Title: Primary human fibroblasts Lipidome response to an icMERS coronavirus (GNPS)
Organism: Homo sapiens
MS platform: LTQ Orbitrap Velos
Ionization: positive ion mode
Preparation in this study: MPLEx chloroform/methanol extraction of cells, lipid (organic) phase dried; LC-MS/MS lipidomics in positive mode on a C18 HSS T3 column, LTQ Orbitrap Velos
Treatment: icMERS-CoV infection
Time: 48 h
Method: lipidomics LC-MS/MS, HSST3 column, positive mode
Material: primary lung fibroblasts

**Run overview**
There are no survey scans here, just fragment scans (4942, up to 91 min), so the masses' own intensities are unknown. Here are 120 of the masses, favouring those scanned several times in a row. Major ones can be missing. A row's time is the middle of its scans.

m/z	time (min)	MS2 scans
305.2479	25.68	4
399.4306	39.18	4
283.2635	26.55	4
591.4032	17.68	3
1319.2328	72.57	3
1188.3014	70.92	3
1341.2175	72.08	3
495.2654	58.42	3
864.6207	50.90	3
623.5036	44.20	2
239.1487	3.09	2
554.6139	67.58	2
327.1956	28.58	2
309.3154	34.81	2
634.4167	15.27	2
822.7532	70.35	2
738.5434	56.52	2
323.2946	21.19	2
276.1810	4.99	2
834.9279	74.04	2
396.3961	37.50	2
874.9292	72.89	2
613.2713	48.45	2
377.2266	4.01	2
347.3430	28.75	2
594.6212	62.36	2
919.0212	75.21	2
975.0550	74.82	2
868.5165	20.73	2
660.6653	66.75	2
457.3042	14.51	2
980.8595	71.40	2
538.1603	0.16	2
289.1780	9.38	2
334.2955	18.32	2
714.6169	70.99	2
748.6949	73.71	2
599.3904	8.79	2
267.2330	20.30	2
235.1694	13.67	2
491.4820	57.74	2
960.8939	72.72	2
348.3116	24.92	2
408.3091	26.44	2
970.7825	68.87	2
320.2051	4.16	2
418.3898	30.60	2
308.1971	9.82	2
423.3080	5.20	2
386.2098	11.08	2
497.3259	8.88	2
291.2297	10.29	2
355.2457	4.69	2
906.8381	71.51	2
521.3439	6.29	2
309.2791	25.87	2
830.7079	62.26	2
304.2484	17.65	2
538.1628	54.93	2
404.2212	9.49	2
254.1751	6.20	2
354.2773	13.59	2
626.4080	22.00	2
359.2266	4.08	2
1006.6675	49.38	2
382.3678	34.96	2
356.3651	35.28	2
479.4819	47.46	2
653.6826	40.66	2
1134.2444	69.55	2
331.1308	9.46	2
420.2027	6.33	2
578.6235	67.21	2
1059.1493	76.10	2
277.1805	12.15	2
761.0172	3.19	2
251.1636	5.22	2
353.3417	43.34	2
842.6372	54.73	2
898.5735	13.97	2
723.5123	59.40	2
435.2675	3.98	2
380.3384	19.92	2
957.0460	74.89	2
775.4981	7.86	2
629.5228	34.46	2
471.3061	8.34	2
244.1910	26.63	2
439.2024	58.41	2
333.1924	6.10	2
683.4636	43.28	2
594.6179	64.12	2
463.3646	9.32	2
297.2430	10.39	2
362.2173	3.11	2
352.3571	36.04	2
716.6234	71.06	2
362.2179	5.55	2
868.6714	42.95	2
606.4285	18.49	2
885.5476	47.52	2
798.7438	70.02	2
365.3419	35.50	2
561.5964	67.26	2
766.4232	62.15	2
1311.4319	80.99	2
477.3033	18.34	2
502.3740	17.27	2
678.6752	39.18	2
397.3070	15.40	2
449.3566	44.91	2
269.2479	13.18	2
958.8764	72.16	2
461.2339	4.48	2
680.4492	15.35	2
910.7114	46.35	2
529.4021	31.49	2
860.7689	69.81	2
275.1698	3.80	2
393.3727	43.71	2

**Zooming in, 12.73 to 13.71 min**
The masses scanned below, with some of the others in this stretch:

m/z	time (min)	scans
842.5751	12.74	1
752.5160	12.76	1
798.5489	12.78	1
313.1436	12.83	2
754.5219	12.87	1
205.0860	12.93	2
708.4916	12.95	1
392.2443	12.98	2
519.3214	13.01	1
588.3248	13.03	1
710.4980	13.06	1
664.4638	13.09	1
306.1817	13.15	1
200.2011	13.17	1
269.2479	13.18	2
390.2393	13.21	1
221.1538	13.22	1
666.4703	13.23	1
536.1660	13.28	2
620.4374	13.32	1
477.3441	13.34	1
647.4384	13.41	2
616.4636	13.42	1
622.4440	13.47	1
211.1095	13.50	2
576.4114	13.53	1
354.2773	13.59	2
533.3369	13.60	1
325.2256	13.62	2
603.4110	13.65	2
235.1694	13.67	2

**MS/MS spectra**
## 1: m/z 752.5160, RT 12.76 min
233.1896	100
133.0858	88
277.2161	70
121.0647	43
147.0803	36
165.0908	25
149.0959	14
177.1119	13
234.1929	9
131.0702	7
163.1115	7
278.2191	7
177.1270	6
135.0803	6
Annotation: [M+NH4]+ of C38H70O13; a weak lead is CCCCCCCCc1ccc(OCCOCCOCCOCCOCCOCCOCCOCCOCCOCCOCCOCCO)cc1 or something close to it.
Structure candidates for C38H70O13 [M+NH4]+, most likely first: CCCCCCCCc1ccc(OCCOCCOCCOCCOCCOCCOCCOCCOCCOCCOCCOCCO)cc1 0.12 | CC(C)(C)CC(C)(C)c1ccc(OCCOCCOCCOCCOCCOCCOCCOCCOCCOCCOCCOCCO)cc1 0.12 | none of these 0.76
Fragment ions: 121.0647 C8H9O+ | 131.0702 C6H11O3+ | 133.0858 C6H13O3+ | 135.0803 C9H11O+ | 147.0803 C10H11O+ | 149.0959 C10H13O+ | 163.1115 C11H15O+ | 165.0908 C10H13O2+ | 177.1119 C8H17O4+ | 177.1270 C12H17O+ | 233.1896 C16H25O+ | 277.2161 C18H29O2+

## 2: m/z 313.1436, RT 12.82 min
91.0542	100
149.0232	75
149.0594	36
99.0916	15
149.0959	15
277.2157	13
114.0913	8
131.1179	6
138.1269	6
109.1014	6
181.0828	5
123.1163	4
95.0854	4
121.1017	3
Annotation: [M+H]+ of C19H20O4; a weak lead is Benzyl butyl phthalate, CCCCOC(=O)c1ccccc1C(=O)OCc1ccccc1 or something close to it.
Structure candidates for C19H20O4 [M+H]+, most likely first: Benzyl butyl phthalate, CCCCOC(=O)c1ccccc1C(=O)OCc1ccccc1 0.44 | none of these 0.56
Fragment ions: 91.0542 C7H7+ | 109.1014 C8H13+ | 149.0232 C8H5O3+ | 149.0594 C9H9O2+ | 149.0959 C10H13O+

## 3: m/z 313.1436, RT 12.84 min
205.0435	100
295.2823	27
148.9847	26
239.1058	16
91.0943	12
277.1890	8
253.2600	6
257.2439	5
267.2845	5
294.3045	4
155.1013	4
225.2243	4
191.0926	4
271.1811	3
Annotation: Ion formula probably C19H21O4+. Much of the strong signal is not assigned to this ion.

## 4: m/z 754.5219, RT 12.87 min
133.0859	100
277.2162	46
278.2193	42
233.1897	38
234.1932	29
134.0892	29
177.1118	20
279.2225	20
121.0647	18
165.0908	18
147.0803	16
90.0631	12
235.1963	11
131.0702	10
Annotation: Ion formula probably C38H74NO13+. What was isolated is the M+2 isotope of that ion.

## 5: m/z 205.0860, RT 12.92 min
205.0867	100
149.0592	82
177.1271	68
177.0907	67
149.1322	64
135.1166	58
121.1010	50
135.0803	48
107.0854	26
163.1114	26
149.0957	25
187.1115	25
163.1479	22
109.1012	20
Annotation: Ion formula probably C12H13O3+.
Structure candidates for C12H14O4 [M+H-H2O]+, most likely first: 4-(4-ethoxyphenyl)-4-oxobutanoic acid, CCOc1ccc(C(=O)CCC(=O)O)cc1 0.17 | none of these 0.83
Fragment ions: 107.0854 C8H11+ (loss of C4H2O3) | 121.1010 C9H13+ (loss of C3O3) | 135.0803 C9H11O+ (loss of C3H2O2) | 149.0592 C9H9O2+ (loss of C3H4O) | 149.0957 C10H13O+ (loss of C2O2) | 177.0907 C11H13O2+ (loss of CO) | 205.0867 C12H13O3+ (precursor)

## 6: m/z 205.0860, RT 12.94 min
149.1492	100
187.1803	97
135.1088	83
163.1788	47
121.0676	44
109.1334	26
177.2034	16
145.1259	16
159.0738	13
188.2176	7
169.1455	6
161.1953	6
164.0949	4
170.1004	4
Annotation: Ion formula probably C12H13O3+. This scan alone may not settle the call. Much of the strong signal is not assigned to this ion.

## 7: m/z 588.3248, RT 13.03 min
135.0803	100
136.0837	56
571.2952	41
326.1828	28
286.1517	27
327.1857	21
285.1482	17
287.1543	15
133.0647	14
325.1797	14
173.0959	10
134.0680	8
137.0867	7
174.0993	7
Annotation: No confident formula. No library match.

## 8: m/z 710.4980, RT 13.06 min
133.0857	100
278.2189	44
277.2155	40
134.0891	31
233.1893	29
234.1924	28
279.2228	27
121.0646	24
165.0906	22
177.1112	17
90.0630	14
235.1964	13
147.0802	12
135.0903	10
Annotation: Ion formula probably C36H70NO12+. What was isolated is the M+2 isotope of that ion.

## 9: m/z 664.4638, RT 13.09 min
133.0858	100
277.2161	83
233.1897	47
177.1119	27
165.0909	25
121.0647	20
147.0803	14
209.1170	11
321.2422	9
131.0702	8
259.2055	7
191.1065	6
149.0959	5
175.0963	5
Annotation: [M+NH4]+ of C34H62O11; a weak lead is Oxtoxynol-10, CC(C)(C)CC(C)(C)c1ccc(OCCOCCOCCOCCOCCOCCOCCOCCOCCOCCO)cc1 or something close to it.
Structure candidates for C34H62O11 [M+NH4]+, most likely first: Oxtoxynol-10, CC(C)(C)CC(C)(C)c1ccc(OCCOCCOCCOCCOCCOCCOCCOCCOCCOCCO)cc1 0.32 | CCCCCCCCc1ccc(OCCOCCOCCOCCOCCOCCOCCOCCOCCOCCO)cc1 0.09 | CCCCCC(C)(C)c1ccc(OCCOCCOCCOCCOCCOCCOCCOCCOCCOCCO)cc1 0.03 | none of these 0.56
Fragment ions: 121.0647 C8H9O+ | 131.0702 C6H11O3+ | 133.0858 C6H13O3+ | 147.0803 C10H11O+ | 149.0959 C10H13O+ | 165.0909 C10H13O2+ | 175.0963 C8H15O4+ | 177.1119 C8H17O4+ | 191.1065 C12H15O2+ | 209.1170 C12H17O3+ | 233.1897 C16H25O+ | 259.2055 C18H27O+ | 277.2161 C18H29O2+ | 321.2422 C20H33O3+

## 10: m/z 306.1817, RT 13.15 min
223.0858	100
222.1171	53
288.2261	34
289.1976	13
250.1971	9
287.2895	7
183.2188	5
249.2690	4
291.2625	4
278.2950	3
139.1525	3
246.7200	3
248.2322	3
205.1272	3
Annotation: Ion formula probably C16H24N3O3+. This scan alone may not settle the call.

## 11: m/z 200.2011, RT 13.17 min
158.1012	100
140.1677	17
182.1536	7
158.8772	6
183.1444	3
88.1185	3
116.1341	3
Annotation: Ion formula probably C12H26NO+. Much of the strong signal is not assigned to this ion.

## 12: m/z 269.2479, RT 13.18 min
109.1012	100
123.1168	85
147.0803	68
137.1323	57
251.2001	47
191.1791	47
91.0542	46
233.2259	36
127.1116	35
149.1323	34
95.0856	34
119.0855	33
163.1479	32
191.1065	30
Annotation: C17H33O2+; most likely C17H32O2 as [M+H]+. No structure assigned.
Fragment ions: 91.0542 C7H7+ | 95.0856 C7H11+ | 109.1012 C8H13+ | 119.0855 C9H11+ | 123.1168 C9H15+ | 127.1116 C8H15O+ | 137.1323 C10H17+ | 191.1791 C14H23+ | 233.2259 C17H29+ (loss of 2 H2O)

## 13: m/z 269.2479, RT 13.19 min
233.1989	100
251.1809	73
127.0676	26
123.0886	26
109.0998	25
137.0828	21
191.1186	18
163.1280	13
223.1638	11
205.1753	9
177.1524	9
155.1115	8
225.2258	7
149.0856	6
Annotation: Composition C17H33O2+; not identified further. This scan alone may not settle the call. Much of the strong signal is not assigned to this ion.

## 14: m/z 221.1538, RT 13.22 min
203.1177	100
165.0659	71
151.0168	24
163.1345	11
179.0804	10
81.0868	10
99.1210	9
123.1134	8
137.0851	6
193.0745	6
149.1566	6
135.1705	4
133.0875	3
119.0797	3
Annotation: Ion formula probably C14H21O2+. This scan alone may not settle the call. Much of the strong signal is not assigned to this ion.

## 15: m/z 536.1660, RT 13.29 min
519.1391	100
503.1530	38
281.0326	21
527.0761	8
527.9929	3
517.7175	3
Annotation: Likely siloxane background ion. This scan alone may not settle the call.

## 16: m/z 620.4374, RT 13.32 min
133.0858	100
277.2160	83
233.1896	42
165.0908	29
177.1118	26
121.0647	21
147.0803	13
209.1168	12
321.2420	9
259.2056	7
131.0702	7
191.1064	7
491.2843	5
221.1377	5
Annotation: [M+NH4]+ of C32H58O10; a weak lead is CCCCCCCCc1ccc(OCCOCCOCCOCCOCCOCCOCCOCCOCCO)cc1 or something close to it.
Fragment ions: 121.0647 C8H9O+ | 131.0702 C6H11O3+ | 133.0858 C6H13O3+ | 147.0803 C10H11O+ | 165.0908 C10H13O2+ | 177.1118 C8H17O4+ | 191.1064 C12H15O2+ | 209.1168 C12H17O3+ | 221.1377 C10H21O5+ | 233.1896 C16H25O+ | 259.2056 C18H27O+ | 277.2160 C18H29O2+ | 321.2420 C20H33O3+ | 491.2843 C24H43O10+

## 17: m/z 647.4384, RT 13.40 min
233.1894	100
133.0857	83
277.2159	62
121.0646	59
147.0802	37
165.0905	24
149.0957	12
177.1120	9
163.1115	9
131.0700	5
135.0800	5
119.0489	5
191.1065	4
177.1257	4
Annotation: [M+H]+ of C34H62O11; a weak lead is Oxtoxynol-10, CC(C)(C)CC(C)(C)c1ccc(OCCOCCOCCOCCOCCOCCOCCOCCOCCOCCO)cc1 or something close to it.
Structure candidates for C34H62O11 [M+H]+, most likely first: Oxtoxynol-10, CC(C)(C)CC(C)(C)c1ccc(OCCOCCOCCOCCOCCOCCOCCOCCOCCOCCO)cc1 0.38 | CCCCCCCCc1ccc(OCCOCCOCCOCCOCCOCCOCCOCCOCCOCCO)cc1 0.10 | CC(C)(C)CC(C)(C)c1ccccc1OCCOCCOCCOCCOCCOCCOCCOCCOCCOCCO 0.04 | none of these 0.48
Fragment ions: 119.0489 C8H7O+ | 121.0646 C8H9O+ | 131.0700 C6H11O3+ | 133.0857 C6H13O3+ | 135.0800 C9H11O+ | 147.0802 C10H11O+ | 149.0957 C10H13O+ | 163.1115 C11H15O+ | 165.0905 C10H13O2+ | 177.1120 C8H17O4+ | 233.1894 C16H25O+ | 277.2159 C18H29O2+

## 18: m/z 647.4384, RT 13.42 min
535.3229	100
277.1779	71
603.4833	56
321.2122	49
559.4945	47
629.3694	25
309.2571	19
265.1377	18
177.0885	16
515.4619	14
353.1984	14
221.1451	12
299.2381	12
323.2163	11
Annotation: Composition C34H63O11+; not identified further. This scan alone may not settle the call. Much of the strong signal is not assigned to this ion.

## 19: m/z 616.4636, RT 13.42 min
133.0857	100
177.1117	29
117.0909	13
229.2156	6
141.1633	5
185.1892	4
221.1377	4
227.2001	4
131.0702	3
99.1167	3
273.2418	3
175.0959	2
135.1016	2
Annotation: [M+NH4]+ of C30H62O11; a weak lead is CCCCCCCCCCOCCOCCOCCOCCOCCOCCOCCOCCOCCOCCO or something close to it.
Structure candidates for C30H62O11 [M+NH4]+, most likely first: CCCCCCCCCCOCCOCCOCCOCCOCCOCCOCCOCCOCCOCCO 0.35 | none of these 0.65
Fragment ions: 117.0909 C6H13O2+ | 133.0857 C6H13O3+ | 141.1633 C10H21+ | 177.1117 C8H17O4+ | 185.1892 C12H25O+ | 221.1377 C10H21O5+ | 229.2156 C14H29O2+

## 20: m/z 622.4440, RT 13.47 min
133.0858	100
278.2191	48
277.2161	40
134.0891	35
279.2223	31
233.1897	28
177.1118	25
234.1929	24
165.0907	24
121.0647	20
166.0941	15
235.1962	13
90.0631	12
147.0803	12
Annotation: C32H62NO10+; most likely C32H58O10 as [M+NH4]+. No structure assigned. What was isolated is the M+2 isotope of that ion.

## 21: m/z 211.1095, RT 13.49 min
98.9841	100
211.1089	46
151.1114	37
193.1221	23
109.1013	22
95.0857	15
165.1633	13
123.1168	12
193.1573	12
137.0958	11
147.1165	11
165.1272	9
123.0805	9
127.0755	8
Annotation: C8H20O4P+; most likely C8H19O4P as [M+H]+. No structure assigned.
Structure candidates for C8H19O4P [M+H]+, most likely first: Di-n-butyl phosphate, CCCCOP(=O)(O)OCCCC 0.07 | 2-Ethylhexyl dihydrogen phosphate, CCCCC(CC)COP(=O)(O)O 0.05 | Octyl dihydrogen phosphate, CCCCCCCCOP(=O)(O)O 0.04 | none of these 0.84
Fragment ions: 95.0857 C7H11+ | 98.9841 H4O4P+ | 109.1013 C8H13+ | 123.0805 C8H11O+ | 211.1089 C8H20O4P+ (precursor)

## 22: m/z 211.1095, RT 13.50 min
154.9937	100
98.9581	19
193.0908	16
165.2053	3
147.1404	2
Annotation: Ion formula probably C8H20O4P+. This scan alone may not settle the call. Much of the strong signal is not assigned to this ion.

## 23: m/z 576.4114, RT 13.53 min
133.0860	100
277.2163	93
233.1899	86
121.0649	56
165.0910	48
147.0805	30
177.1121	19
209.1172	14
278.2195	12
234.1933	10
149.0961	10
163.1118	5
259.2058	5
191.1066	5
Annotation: [M+NH4]+ of C30H54O9; a weak lead is Anapoe-X-114, CC(C)(C)CC(C)(C)c1ccc(OCCOCCOCCOCCOCCOCCOCCOCCO)cc1 or something close to it.
Structure candidates for C30H54O9 [M+NH4]+, most likely first: Anapoe-X-114, CC(C)(C)CC(C)(C)c1ccc(OCCOCCOCCOCCOCCOCCOCCOCCO)cc1 0.36 | none of these 0.64
Fragment ions: 121.0649 C8H9O+ | 133.0860 C6H13O3+ | 147.0805 C10H11O+ | 149.0961 C10H13O+ | 163.1118 C11H15O+ | 165.0910 C10H13O2+ | 177.1121 C8H17O4+ | 191.1066 C12H15O2+ | 209.1172 C12H17O3+ | 233.1899 C16H25O+ | 259.2058 C18H27O+ | 277.2163 C18H29O2+

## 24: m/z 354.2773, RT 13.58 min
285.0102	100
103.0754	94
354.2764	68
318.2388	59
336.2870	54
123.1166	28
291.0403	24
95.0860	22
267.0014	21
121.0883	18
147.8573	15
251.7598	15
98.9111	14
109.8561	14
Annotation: Fragments with one fitting formula: 123.1166 C9H15+, 95.0860 C7H11+. No confident formula. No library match.

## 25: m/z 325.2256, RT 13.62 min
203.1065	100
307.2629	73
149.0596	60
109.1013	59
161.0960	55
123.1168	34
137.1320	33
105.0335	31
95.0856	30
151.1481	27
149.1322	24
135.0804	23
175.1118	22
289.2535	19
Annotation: Fragments with one fitting formula: 151.1481 C11H19+, 149.1322 C11H17+, 137.1320 C10H17+, 123.1168 C9H15+, 109.1013 C8H13+, 95.0856 C7H11+. No confident formula. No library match.

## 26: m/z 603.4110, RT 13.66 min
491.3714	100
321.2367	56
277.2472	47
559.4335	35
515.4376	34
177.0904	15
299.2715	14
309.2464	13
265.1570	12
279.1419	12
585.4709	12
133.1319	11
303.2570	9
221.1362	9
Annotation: Ion formula probably C32H59O10+. This scan alone may not settle the call. Much of the strong signal is not assigned to this ion.

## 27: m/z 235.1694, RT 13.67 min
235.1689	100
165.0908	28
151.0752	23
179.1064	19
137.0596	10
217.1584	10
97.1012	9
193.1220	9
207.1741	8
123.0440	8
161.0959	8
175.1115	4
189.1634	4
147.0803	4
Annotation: Composition C15H23O2+; not identified further.
Fragment ions: 97.1012 C7H13+ | 123.0440 C7H7O2+ | 137.0596 C8H9O2+ (loss of C7H14) | 147.0803 C10H11O+ (loss of C5H12O) | 151.0752 C9H11O2+ (loss of C6H12) | 161.0959 C11H13O+ (loss of C4H10O) | 165.0908 C10H13O2+ (loss of C5H10) | 175.1115 C12H15O+ (loss of C3H8O) | 179.1064 C11H15O2+ (loss of C4H8) | 189.1634 C14H21+ (loss of CH2O2) | 193.1220 C12H17O2+ (loss of C3H6) | 207.1741 C14H23O+ (loss of CO) | 217.1584 C15H21O+ (loss of H2O) | 235.1689 C15H23O2+ (precursor)

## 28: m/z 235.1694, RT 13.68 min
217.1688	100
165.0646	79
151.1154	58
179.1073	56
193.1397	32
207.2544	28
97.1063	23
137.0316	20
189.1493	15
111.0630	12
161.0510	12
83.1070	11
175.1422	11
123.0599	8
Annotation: Composition C15H23O2+; not identified further. This scan alone may not settle the call. Much of the strong signal is not assigned to this ion.

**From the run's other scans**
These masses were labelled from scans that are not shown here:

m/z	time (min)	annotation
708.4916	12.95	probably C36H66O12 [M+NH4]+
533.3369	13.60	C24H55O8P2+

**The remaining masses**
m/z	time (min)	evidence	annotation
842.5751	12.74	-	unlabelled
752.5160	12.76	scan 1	tentatively CCCCCCCCc1ccc(OCCOCCOCCOCCOCCOCCOCCOCCOCCOCCOCCOCCO)cc1 or an isomer, C38H70O13 [M+NH4]+, usually a lab contaminant
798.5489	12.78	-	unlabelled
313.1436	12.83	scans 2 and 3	tentatively Benzyl butyl phthalate or an isomer, C19H20O4 [M+H]+, usually a lab contaminant
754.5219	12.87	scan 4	perhaps an isotope peak of C38H74NO13+
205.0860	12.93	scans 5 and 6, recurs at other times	tentatively C12H13O3+ (perhaps background, or a peak's tail)
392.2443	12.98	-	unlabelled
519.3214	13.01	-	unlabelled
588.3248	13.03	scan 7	unlabelled
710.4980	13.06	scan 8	perhaps an isotope peak of C36H70NO12+
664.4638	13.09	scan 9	tentatively Oxtoxynol-10 or an isomer, C34H62O11 [M+NH4]+, usually a lab contaminant
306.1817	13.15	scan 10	tentatively C16H24N3O3+
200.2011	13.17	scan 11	tentatively C12H26NO+ (the spectrum may be mixed)
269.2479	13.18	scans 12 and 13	probably C17H32O2 [M+H]+
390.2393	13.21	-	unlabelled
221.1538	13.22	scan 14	tentatively C14H21O2+ (the spectrum may be mixed)
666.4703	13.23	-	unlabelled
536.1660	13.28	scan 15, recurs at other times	probably a siloxane background ion (perhaps background, or a peak's tail)
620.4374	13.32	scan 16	tentatively CCCCCCCCc1ccc(OCCOCCOCCOCCOCCOCCOCCOCCOCCO)cc1 or an isomer, C32H58O10 [M+NH4]+, usually a lab contaminant
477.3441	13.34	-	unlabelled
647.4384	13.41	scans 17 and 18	tentatively Oxtoxynol-10 or an isomer, C34H62O11 [M+H]+, usually a lab contaminant
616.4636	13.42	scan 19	tentatively CCCCCCCCCCOCCOCCOCCOCCOCCOCCOCCOCCOCCOCCO or an isomer, C30H62O11 [M+NH4]+, usually a lab contaminant
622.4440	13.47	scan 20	perhaps an isotope peak of C32H62NO10+
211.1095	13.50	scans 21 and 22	probably C8H19O4P [M+H]+
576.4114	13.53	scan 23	tentatively Anapoe-X-114 or an isomer, C30H54O9 [M+NH4]+, usually a lab contaminant
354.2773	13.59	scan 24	unlabelled
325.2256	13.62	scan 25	unlabelled
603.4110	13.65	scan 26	tentatively C32H59O10+ (the spectrum may be mixed)
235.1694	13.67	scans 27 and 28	C15H23O2+